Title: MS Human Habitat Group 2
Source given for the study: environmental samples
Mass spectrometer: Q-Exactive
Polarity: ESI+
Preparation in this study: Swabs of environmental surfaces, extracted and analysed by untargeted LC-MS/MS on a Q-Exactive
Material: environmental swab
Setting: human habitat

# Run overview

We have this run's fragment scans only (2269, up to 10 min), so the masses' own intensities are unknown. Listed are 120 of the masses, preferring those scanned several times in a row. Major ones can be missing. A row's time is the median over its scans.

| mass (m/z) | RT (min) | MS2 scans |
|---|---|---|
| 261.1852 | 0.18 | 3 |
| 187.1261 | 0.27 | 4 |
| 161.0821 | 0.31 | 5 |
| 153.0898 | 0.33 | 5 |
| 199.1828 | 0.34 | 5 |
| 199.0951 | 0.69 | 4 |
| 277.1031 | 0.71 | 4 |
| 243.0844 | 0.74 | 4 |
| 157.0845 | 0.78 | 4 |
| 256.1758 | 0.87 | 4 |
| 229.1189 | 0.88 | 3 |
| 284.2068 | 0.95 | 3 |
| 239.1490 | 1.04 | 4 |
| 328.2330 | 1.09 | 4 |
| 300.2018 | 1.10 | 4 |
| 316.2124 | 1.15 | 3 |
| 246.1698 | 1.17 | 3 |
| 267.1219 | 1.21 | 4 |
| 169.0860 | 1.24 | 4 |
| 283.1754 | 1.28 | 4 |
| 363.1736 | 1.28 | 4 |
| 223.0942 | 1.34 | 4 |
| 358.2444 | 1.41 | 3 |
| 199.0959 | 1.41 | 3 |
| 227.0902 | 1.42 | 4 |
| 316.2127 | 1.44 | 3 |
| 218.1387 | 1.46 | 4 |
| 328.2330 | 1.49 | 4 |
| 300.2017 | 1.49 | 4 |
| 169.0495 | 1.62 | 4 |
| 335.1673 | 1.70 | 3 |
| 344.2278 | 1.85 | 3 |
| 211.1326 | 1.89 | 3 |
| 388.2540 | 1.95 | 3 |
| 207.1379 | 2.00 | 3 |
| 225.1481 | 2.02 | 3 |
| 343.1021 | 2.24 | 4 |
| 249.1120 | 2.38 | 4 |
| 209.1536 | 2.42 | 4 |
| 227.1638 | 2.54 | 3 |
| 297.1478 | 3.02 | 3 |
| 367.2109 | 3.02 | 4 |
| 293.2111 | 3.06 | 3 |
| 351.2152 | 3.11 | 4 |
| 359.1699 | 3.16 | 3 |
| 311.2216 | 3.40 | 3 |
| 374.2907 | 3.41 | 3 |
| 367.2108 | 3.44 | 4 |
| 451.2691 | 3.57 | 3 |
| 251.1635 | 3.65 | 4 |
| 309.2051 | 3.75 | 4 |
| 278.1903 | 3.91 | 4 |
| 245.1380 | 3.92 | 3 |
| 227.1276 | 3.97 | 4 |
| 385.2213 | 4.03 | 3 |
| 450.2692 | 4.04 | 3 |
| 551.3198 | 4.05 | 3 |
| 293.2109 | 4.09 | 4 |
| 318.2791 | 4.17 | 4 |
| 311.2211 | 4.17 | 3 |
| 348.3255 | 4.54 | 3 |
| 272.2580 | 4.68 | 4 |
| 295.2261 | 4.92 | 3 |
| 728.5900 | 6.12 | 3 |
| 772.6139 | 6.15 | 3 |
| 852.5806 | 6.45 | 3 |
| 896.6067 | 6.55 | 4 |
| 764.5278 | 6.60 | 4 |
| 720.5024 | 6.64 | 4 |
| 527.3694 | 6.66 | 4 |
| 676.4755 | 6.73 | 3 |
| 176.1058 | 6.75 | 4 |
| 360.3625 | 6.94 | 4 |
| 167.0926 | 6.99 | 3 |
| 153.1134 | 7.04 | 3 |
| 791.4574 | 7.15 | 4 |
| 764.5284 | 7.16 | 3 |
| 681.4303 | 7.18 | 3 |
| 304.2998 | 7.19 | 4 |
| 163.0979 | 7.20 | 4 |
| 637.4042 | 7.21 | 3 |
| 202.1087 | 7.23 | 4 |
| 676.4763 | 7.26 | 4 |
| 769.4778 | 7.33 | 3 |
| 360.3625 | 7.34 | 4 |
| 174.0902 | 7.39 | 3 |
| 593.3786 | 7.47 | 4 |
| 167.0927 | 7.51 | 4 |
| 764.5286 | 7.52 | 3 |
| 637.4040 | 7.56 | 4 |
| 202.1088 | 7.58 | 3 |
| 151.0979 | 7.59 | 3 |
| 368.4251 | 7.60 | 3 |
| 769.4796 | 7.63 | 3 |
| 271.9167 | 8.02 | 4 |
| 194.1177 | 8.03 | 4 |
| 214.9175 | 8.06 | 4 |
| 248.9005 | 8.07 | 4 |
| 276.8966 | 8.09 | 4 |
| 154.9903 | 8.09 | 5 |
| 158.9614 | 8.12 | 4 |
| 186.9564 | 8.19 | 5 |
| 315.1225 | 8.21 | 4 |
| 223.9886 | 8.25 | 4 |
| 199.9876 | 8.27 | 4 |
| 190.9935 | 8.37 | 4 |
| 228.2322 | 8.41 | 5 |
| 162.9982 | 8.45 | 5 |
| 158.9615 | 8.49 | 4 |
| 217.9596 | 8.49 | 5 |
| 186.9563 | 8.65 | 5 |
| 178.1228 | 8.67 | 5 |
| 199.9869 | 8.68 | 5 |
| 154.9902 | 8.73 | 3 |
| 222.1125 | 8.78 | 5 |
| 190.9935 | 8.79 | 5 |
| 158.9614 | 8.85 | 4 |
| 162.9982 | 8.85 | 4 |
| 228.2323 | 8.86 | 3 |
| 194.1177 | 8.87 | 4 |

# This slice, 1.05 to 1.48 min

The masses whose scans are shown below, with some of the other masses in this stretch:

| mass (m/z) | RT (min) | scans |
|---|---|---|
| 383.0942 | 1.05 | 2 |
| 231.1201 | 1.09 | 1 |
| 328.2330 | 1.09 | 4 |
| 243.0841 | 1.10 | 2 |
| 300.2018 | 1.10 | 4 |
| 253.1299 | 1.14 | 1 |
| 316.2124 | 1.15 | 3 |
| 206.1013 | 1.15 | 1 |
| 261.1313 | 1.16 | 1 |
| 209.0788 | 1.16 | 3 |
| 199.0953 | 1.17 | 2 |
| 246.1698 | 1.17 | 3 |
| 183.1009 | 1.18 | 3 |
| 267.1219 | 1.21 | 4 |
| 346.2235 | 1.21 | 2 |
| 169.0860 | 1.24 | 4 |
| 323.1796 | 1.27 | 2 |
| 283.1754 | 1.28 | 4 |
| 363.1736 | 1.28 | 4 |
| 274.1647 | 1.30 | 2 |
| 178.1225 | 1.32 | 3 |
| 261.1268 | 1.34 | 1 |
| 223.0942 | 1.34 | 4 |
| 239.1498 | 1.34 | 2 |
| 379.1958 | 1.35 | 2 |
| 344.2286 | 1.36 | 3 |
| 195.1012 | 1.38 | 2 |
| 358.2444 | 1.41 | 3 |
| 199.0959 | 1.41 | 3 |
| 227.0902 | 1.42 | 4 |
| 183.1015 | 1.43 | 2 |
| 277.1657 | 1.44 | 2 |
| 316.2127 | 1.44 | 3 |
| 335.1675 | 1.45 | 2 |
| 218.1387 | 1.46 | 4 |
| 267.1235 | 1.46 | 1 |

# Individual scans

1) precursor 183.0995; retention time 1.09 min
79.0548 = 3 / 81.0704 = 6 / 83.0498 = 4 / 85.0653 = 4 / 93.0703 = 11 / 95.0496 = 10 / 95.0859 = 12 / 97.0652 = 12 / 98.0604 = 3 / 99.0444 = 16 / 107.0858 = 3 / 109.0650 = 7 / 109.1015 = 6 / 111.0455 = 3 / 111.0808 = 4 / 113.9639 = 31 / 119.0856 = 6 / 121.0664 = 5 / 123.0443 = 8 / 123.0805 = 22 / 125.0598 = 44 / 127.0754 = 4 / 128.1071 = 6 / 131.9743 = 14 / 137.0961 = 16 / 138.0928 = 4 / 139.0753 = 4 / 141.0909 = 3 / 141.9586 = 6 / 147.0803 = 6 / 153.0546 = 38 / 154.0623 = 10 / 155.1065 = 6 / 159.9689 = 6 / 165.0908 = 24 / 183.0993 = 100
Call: Ion formula C6H11N6O+; adduct and structure open.

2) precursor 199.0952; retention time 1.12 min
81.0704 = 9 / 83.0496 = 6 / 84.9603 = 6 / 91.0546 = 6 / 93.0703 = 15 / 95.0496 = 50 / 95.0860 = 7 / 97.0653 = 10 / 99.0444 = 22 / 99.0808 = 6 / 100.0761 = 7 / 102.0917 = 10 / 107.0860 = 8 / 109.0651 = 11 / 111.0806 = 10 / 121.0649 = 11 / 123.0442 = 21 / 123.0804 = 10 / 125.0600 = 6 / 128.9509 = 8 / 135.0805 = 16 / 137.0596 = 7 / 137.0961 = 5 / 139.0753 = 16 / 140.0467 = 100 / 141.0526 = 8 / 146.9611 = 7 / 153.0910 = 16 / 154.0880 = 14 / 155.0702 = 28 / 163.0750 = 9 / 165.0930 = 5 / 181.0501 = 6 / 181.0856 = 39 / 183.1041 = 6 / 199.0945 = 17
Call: Ion C10H15O4+, likely [M+H]+ of C10H14O4; structure open. This scan alone may not settle the call.
Annotated peaks: 81.0704 C6H9+ (C4H6O4 lost); 83.0496 C5H7O+ (C5H8O3 lost); 91.0546 C7H7+ (C3H8O4 lost); 93.0703 C7H9+ (C3H6O4 lost); 95.0496 C6H7O+ (C4H8O3 lost); 95.0860 C7H11+ (C3H4O4 lost); 97.0653 C6H9O+ (C4H6O3 lost); 99.0444 C5H7O2+ (C5H8O2 lost); 99.0808 C6H11O+ (C4H4O3 lost); 107.0860 C8H11+ (C2H4O4 lost); 109.0651 C7H9O+ (C3H6O3 lost); 111.0806 C7H11O+ (C3H4O3 lost); 121.0649 C8H9O+ (C2H6O3 lost); 123.0442 C7H7O2+ (C3H8O2 lost); 123.0804 C8H11O+ (C2H4O3 lost); 125.0600 C7H9O2+ (C3H6O2 lost); 135.0805 C9H11O+ (CH2O2 + H2O lost); 137.0596 C8H9O2+ (C2H6O2 lost); 137.0961 C9H13O+ (CH2O3 lost); 139.0753 C8H11O2+ (C2H4O2 lost); 140.0467 C7H8O3+•; 153.0910 C9H13O2+ (CH2O2 lost); 155.0702 C8H11O3+ (C2H4O lost); 163.0750 C10H11O2+ (2 H2O lost); 181.0856 C10H13O3+ (H2O lost); 199.0945 C10H15O4+ (precursor)

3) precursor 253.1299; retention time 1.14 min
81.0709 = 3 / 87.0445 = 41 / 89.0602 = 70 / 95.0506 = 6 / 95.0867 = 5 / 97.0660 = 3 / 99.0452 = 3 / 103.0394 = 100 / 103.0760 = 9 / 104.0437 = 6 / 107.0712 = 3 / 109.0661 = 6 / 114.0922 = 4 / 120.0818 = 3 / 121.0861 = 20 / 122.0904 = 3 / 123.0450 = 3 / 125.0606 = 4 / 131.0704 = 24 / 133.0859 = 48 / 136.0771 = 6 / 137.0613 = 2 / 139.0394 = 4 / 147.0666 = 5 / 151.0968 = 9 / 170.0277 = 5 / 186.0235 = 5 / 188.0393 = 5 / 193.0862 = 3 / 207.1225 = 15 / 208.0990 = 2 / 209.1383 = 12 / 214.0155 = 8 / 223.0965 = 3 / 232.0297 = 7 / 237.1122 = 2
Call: Fragments with one fitting formula: 121.0861 C5H13O3+, 103.0760 C5H11O2+, 103.0394 C4H7O3+, 89.0602 C4H9O2+, 87.0445 C4H7O2+. Often a marker: 89.0602 (polyethylene glycol unit); isomers are possible. Ranked ion formulas (unconfirmed): C11H17N4O3+, score 0.34. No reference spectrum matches.

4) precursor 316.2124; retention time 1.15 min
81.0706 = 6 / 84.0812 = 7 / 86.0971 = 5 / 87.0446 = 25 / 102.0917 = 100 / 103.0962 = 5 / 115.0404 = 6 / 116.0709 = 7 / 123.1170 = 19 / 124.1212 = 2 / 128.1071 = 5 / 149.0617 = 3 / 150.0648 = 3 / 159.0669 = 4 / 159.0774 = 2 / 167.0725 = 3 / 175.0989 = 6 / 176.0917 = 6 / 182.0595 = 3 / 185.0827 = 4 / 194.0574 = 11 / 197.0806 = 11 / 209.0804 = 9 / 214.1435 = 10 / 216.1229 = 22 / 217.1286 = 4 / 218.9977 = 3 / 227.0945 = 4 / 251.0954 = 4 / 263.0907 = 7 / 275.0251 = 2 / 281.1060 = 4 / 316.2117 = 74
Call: Best ion formula, uncertain: C16H30NO5+.
Ranked candidates for C16H29NO5 [M+H]+: 0.44 COC(=O)CCC(=O)OCCN1C(C)(C)CC(O)CC1(C)C; 0.56 something else
Annotated peaks: 81.0706 C6H9+; 84.0812 C5H10N+; 86.0971 C5H12N+; 87.0446 C4H7O2+; 102.0917 C5H12NO+; 116.0709 C5H10NO2+; 123.1170 C9H15+ (C7H15NO5 lost); 128.1071 C7H14NO+ (C9H16O4 lost); 176.0917 C7H14NO4+ (C9H16O lost); 214.1435 C11H20NO3+ (C5H10O2 lost); 216.1229 C10H18NO4+ (C6H12O lost); 316.2117 C16H30NO5+ (precursor)

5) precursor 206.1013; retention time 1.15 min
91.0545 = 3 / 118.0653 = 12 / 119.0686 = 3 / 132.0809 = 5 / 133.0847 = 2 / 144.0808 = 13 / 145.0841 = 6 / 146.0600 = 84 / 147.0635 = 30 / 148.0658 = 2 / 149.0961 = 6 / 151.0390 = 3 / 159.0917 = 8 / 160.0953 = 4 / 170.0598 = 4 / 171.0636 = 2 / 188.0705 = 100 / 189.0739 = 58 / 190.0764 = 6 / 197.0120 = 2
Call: Likely Tryptophan, NC(Cc1c[nH]c2ccccc12)C(=O)O (C11H12N2O2, [M+H]+). Class: Indoles and derivatives. The selected precursor is its M+1 isotope peak.

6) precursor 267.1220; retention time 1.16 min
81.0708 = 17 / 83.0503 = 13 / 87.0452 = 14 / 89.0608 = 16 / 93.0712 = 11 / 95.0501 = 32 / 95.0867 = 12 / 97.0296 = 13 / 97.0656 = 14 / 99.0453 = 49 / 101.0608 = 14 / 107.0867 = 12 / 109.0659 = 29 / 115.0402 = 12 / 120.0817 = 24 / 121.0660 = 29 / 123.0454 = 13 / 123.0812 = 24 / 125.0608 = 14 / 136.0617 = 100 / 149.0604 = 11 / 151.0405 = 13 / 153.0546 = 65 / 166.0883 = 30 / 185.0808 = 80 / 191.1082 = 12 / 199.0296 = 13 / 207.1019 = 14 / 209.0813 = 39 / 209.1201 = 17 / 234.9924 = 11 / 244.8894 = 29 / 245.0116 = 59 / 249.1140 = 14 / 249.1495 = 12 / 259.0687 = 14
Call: Mass differences fit C2H4O2 to 207.1019. Fragments with one fitting formula: 123.0812 C8H11O+, 120.0817 C8H10N+, 97.0656 C6H9O+, 95.0501 C6H7O+, 81.0708 C6H9+. Often a marker: 120.0817 (phenylalanine immonium); isomers are possible. Formula: undetermined. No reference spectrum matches.

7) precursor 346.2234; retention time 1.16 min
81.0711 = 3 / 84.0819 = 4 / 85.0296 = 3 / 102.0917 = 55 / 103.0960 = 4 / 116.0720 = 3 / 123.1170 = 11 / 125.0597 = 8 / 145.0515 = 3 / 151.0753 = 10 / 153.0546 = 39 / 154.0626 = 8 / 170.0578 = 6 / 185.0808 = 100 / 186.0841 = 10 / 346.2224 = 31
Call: Ion C17H32NO6+, likely [M+H]+ of C17H31NO6; structure open. This scan alone may not settle the call.
Ranked candidates for C17H31NO6 [M+H]+: 0.13 CC1(C)CC(OC(=O)CCC(=O)OCCO)CC(C)(C)N1CCO (in silico); 0.04 CC1(C)CC(OCCOC(=O)CCC(=O)O)CC(C)(C)N1CCO (in silico); 0.83 something else
Annotated peaks: 102.0917 C5H12NO+; 123.1170 C9H15+; 125.0597 C7H9O2+; 151.0753 C9H11O2+; 153.0546 C8H9O3+; 185.0808 C9H13O4+ (C8H19NO2 lost); 346.2224 C17H32NO6+ (precursor)

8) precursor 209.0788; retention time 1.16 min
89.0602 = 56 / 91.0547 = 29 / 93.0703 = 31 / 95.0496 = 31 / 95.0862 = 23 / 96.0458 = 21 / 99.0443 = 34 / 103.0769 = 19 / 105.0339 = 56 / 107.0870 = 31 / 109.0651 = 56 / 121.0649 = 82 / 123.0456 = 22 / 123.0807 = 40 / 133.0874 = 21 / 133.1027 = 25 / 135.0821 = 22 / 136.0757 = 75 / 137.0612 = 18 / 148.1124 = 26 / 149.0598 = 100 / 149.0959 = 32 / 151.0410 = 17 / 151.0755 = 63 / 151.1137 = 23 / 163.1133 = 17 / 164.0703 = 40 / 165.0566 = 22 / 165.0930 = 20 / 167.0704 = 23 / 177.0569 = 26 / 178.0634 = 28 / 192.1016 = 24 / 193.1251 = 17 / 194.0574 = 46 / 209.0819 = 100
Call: Best ion formula, uncertain: C11H13O4+.
Annotated peaks: 89.0602 C4H9O2+ (C7H4O2 lost); 91.0547 C7H7+ (C4H6O4 lost); 93.0703 C7H9+ (C4H4O4 lost); 95.0496 C6H7O+ (C5H6O3 lost); 95.0862 C7H11+ (C4H2O4 lost); 99.0443 C5H7O2+ (C6H6O2 lost); 105.0339 C7H5O+ (C4H8O3 lost); 109.0651 C7H9O+ (C4H4O3 lost); 121.0649 C8H9O+ (C3H4O3 lost); 123.0807 C8H11O+ (C3H2O3 lost); 149.0598 C9H9O2+ (C2H4O2 lost); 151.0755 C9H11O2+ (C2H2O2 lost); 167.0704 C9H11O3+ (C2H2O lost); 178.0634 C10H10O3+•; 194.0574 C10H10O4+•; 209.0819 C11H13O4+ (precursor)

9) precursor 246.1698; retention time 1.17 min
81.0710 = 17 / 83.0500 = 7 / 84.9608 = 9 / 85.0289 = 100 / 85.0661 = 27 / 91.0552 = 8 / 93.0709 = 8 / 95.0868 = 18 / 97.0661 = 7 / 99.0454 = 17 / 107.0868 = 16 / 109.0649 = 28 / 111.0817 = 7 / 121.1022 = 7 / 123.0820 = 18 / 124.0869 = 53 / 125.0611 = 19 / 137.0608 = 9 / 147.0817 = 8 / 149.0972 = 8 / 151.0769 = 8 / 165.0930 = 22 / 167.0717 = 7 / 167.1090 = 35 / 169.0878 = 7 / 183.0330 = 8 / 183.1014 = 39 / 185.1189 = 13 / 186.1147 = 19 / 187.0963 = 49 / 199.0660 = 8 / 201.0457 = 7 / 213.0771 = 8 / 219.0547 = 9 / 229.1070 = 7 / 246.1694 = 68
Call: Ion formula C12H24NO4+; adduct and structure open.

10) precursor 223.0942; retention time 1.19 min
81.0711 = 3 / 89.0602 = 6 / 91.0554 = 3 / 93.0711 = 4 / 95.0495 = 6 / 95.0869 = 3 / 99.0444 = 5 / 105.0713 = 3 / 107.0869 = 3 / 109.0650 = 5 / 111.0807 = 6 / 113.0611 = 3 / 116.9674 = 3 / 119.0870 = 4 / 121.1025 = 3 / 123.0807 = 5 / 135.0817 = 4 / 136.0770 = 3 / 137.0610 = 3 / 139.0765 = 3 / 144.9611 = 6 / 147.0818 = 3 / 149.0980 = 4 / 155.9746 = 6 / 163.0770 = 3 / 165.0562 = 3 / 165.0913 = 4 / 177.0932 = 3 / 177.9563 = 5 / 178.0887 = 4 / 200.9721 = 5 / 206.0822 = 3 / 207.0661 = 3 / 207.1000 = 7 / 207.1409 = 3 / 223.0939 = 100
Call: Best ion formula, uncertain: C10H16NaO4+.

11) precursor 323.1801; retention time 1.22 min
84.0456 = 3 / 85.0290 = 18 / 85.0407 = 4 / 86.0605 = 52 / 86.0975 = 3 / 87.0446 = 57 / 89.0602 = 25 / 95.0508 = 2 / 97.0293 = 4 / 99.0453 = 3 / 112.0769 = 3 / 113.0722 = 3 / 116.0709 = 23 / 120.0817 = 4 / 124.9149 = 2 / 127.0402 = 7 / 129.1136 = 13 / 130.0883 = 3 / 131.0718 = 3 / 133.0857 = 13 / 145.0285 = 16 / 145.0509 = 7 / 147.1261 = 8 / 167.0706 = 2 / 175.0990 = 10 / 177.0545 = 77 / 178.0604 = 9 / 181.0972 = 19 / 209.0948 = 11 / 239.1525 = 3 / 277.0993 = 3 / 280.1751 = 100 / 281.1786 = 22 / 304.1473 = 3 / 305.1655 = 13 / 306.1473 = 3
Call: Mass differences fit HNCO to 280.1751. Fragments with one fitting formula: 129.1136 C5H13N4+, 116.0709 C5H10NO2+, 89.0602 C4H9O2+, 87.0446 C4H7O2+, 86.0605 C4H8NO+, 85.0290 C4H5O2+. Often a marker: 89.0602 (polyethylene glycol unit); isomers are possible. Formula: undetermined. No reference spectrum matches.

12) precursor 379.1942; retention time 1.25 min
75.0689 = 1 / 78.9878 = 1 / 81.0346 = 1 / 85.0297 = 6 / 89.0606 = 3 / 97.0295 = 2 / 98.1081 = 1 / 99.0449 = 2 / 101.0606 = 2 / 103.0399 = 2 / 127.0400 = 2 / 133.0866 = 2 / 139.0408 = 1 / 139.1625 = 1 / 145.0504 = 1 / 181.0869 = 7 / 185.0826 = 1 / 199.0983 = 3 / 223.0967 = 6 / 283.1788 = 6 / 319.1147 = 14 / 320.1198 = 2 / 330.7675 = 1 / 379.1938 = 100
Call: Fragments with one fitting formula: 127.0400 C6H7O3+, 103.0399 C4H7O3+, 101.0606 C5H9O2+, 99.0449 C5H7O2+, 89.0606 C4H9O2+. Often a marker: 89.0606 (polyethylene glycol unit); isomers are possible. Formula: undetermined. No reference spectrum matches.

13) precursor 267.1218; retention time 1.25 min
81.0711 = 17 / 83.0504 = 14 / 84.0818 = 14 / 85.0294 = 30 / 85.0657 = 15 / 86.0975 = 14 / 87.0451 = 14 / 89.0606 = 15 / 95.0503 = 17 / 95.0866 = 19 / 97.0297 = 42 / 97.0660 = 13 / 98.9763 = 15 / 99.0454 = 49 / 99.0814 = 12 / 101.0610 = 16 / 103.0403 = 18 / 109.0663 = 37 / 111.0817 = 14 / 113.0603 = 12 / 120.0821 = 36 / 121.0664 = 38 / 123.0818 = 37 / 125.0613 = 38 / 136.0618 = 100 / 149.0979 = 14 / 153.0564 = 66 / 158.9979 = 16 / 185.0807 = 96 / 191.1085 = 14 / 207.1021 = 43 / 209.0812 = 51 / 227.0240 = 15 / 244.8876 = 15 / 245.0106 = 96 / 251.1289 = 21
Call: Mass differences fit C2H4O2 to 207.1021. Fragments with one fitting formula: 113.0603 C6H9O2+, 99.0814 C6H11O+, 89.0606 C4H9O2+, 85.0657 C5H9O+. Formula: undetermined. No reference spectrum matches.

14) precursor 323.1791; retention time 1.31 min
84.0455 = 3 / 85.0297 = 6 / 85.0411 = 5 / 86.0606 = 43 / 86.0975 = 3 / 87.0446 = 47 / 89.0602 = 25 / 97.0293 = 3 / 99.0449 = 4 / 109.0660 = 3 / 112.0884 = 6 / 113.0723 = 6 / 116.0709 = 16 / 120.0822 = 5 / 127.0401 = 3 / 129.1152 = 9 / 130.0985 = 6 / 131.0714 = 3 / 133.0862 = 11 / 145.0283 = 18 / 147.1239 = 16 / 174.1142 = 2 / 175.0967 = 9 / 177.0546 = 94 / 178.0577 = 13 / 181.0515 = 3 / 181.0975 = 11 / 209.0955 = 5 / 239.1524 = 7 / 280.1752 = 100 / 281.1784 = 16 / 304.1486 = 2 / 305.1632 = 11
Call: Fragments with one fitting formula: 147.1239 C5H15N4O+, 116.0709 C5H10NO2+, 89.0602 C4H9O2+, 87.0446 C4H7O2+, 86.0606 C4H8NO+. Often a marker: 89.0602 (polyethylene glycol unit); isomers are possible. Formula: undetermined. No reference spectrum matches.

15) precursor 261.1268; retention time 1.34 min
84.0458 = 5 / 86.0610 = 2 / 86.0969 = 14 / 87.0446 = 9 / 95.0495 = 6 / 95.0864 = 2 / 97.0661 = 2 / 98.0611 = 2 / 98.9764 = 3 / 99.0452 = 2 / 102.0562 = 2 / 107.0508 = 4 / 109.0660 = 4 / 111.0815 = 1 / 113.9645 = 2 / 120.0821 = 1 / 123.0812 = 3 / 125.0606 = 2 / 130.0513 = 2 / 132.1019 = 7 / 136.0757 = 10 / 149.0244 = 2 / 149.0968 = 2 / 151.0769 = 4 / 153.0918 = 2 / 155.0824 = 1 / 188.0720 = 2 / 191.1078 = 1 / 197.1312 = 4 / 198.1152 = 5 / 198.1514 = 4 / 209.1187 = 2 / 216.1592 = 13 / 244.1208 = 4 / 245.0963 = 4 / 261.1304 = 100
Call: Fragments with one fitting formula: 153.0918 C9H13O2+, 125.0606 C7H9O2+, 123.0812 C8H11O+, 95.0864 C7H11+, 95.0495 C6H7O+, 87.0446 C4H7O2+, 86.0969 C5H12N+, 86.0610 C4H8NO+. Often a marker: 86.0969 (leucine or isoleucine immonium); isomers are possible. Formula: undetermined. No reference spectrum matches.

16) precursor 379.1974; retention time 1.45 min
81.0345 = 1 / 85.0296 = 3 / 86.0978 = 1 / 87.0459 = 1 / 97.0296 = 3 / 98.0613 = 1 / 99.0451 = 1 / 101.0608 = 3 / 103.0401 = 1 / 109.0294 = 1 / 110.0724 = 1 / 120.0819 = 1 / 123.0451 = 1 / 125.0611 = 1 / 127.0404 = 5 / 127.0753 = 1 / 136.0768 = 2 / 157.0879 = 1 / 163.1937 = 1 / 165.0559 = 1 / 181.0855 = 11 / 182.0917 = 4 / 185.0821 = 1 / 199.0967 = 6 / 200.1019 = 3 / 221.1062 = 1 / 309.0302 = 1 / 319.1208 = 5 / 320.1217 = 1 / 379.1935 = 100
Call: Fragments with one fitting formula: 109.0294 C6H5O2+, 81.0345 C5H5O+. Formula: undetermined. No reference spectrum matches.

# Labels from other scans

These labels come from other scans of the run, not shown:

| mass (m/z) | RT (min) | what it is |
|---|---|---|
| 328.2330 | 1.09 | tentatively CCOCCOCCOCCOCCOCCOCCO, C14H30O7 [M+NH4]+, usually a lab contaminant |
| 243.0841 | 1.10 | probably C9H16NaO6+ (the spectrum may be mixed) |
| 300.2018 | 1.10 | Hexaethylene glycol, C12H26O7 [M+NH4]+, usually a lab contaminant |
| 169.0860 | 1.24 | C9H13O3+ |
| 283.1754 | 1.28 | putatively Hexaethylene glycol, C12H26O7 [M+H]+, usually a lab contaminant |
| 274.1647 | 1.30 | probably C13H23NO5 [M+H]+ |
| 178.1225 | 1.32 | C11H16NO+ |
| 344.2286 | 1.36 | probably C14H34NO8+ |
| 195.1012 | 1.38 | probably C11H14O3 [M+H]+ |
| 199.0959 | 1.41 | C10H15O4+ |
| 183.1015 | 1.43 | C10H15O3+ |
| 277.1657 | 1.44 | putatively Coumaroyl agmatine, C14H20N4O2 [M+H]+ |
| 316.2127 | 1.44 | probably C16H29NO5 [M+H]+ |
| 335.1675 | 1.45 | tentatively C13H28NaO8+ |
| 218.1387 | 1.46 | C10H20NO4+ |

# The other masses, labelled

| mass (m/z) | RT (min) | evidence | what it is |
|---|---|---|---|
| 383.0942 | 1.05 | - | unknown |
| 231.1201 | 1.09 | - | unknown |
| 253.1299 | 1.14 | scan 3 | unknown |
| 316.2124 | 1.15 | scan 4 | tentatively C16H30NO5+ |
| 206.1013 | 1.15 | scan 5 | perhaps an isotope peak of C11H13N2O2+ |
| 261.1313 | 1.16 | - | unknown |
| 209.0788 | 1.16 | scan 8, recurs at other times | tentatively C11H13O4+ (perhaps background, or a peak's tail) |
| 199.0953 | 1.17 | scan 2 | probably C10H14O4 [M+H]+ |
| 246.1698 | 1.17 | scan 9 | probably C12H24NO4+ |
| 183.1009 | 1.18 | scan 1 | probably C6H11N6O+ |
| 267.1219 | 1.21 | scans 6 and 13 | unknown |
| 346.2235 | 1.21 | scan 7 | probably C17H31NO6 [M+H]+ |
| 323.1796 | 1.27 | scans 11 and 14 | unknown |
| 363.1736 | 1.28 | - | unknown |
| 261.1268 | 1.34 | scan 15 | unknown |
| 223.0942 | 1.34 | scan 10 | tentatively C10H16NaO4+ |
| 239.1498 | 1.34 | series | probably an ethoxylated polymer, in a series 44.026 Da apart in neutral mass |
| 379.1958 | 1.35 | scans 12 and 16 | unknown |
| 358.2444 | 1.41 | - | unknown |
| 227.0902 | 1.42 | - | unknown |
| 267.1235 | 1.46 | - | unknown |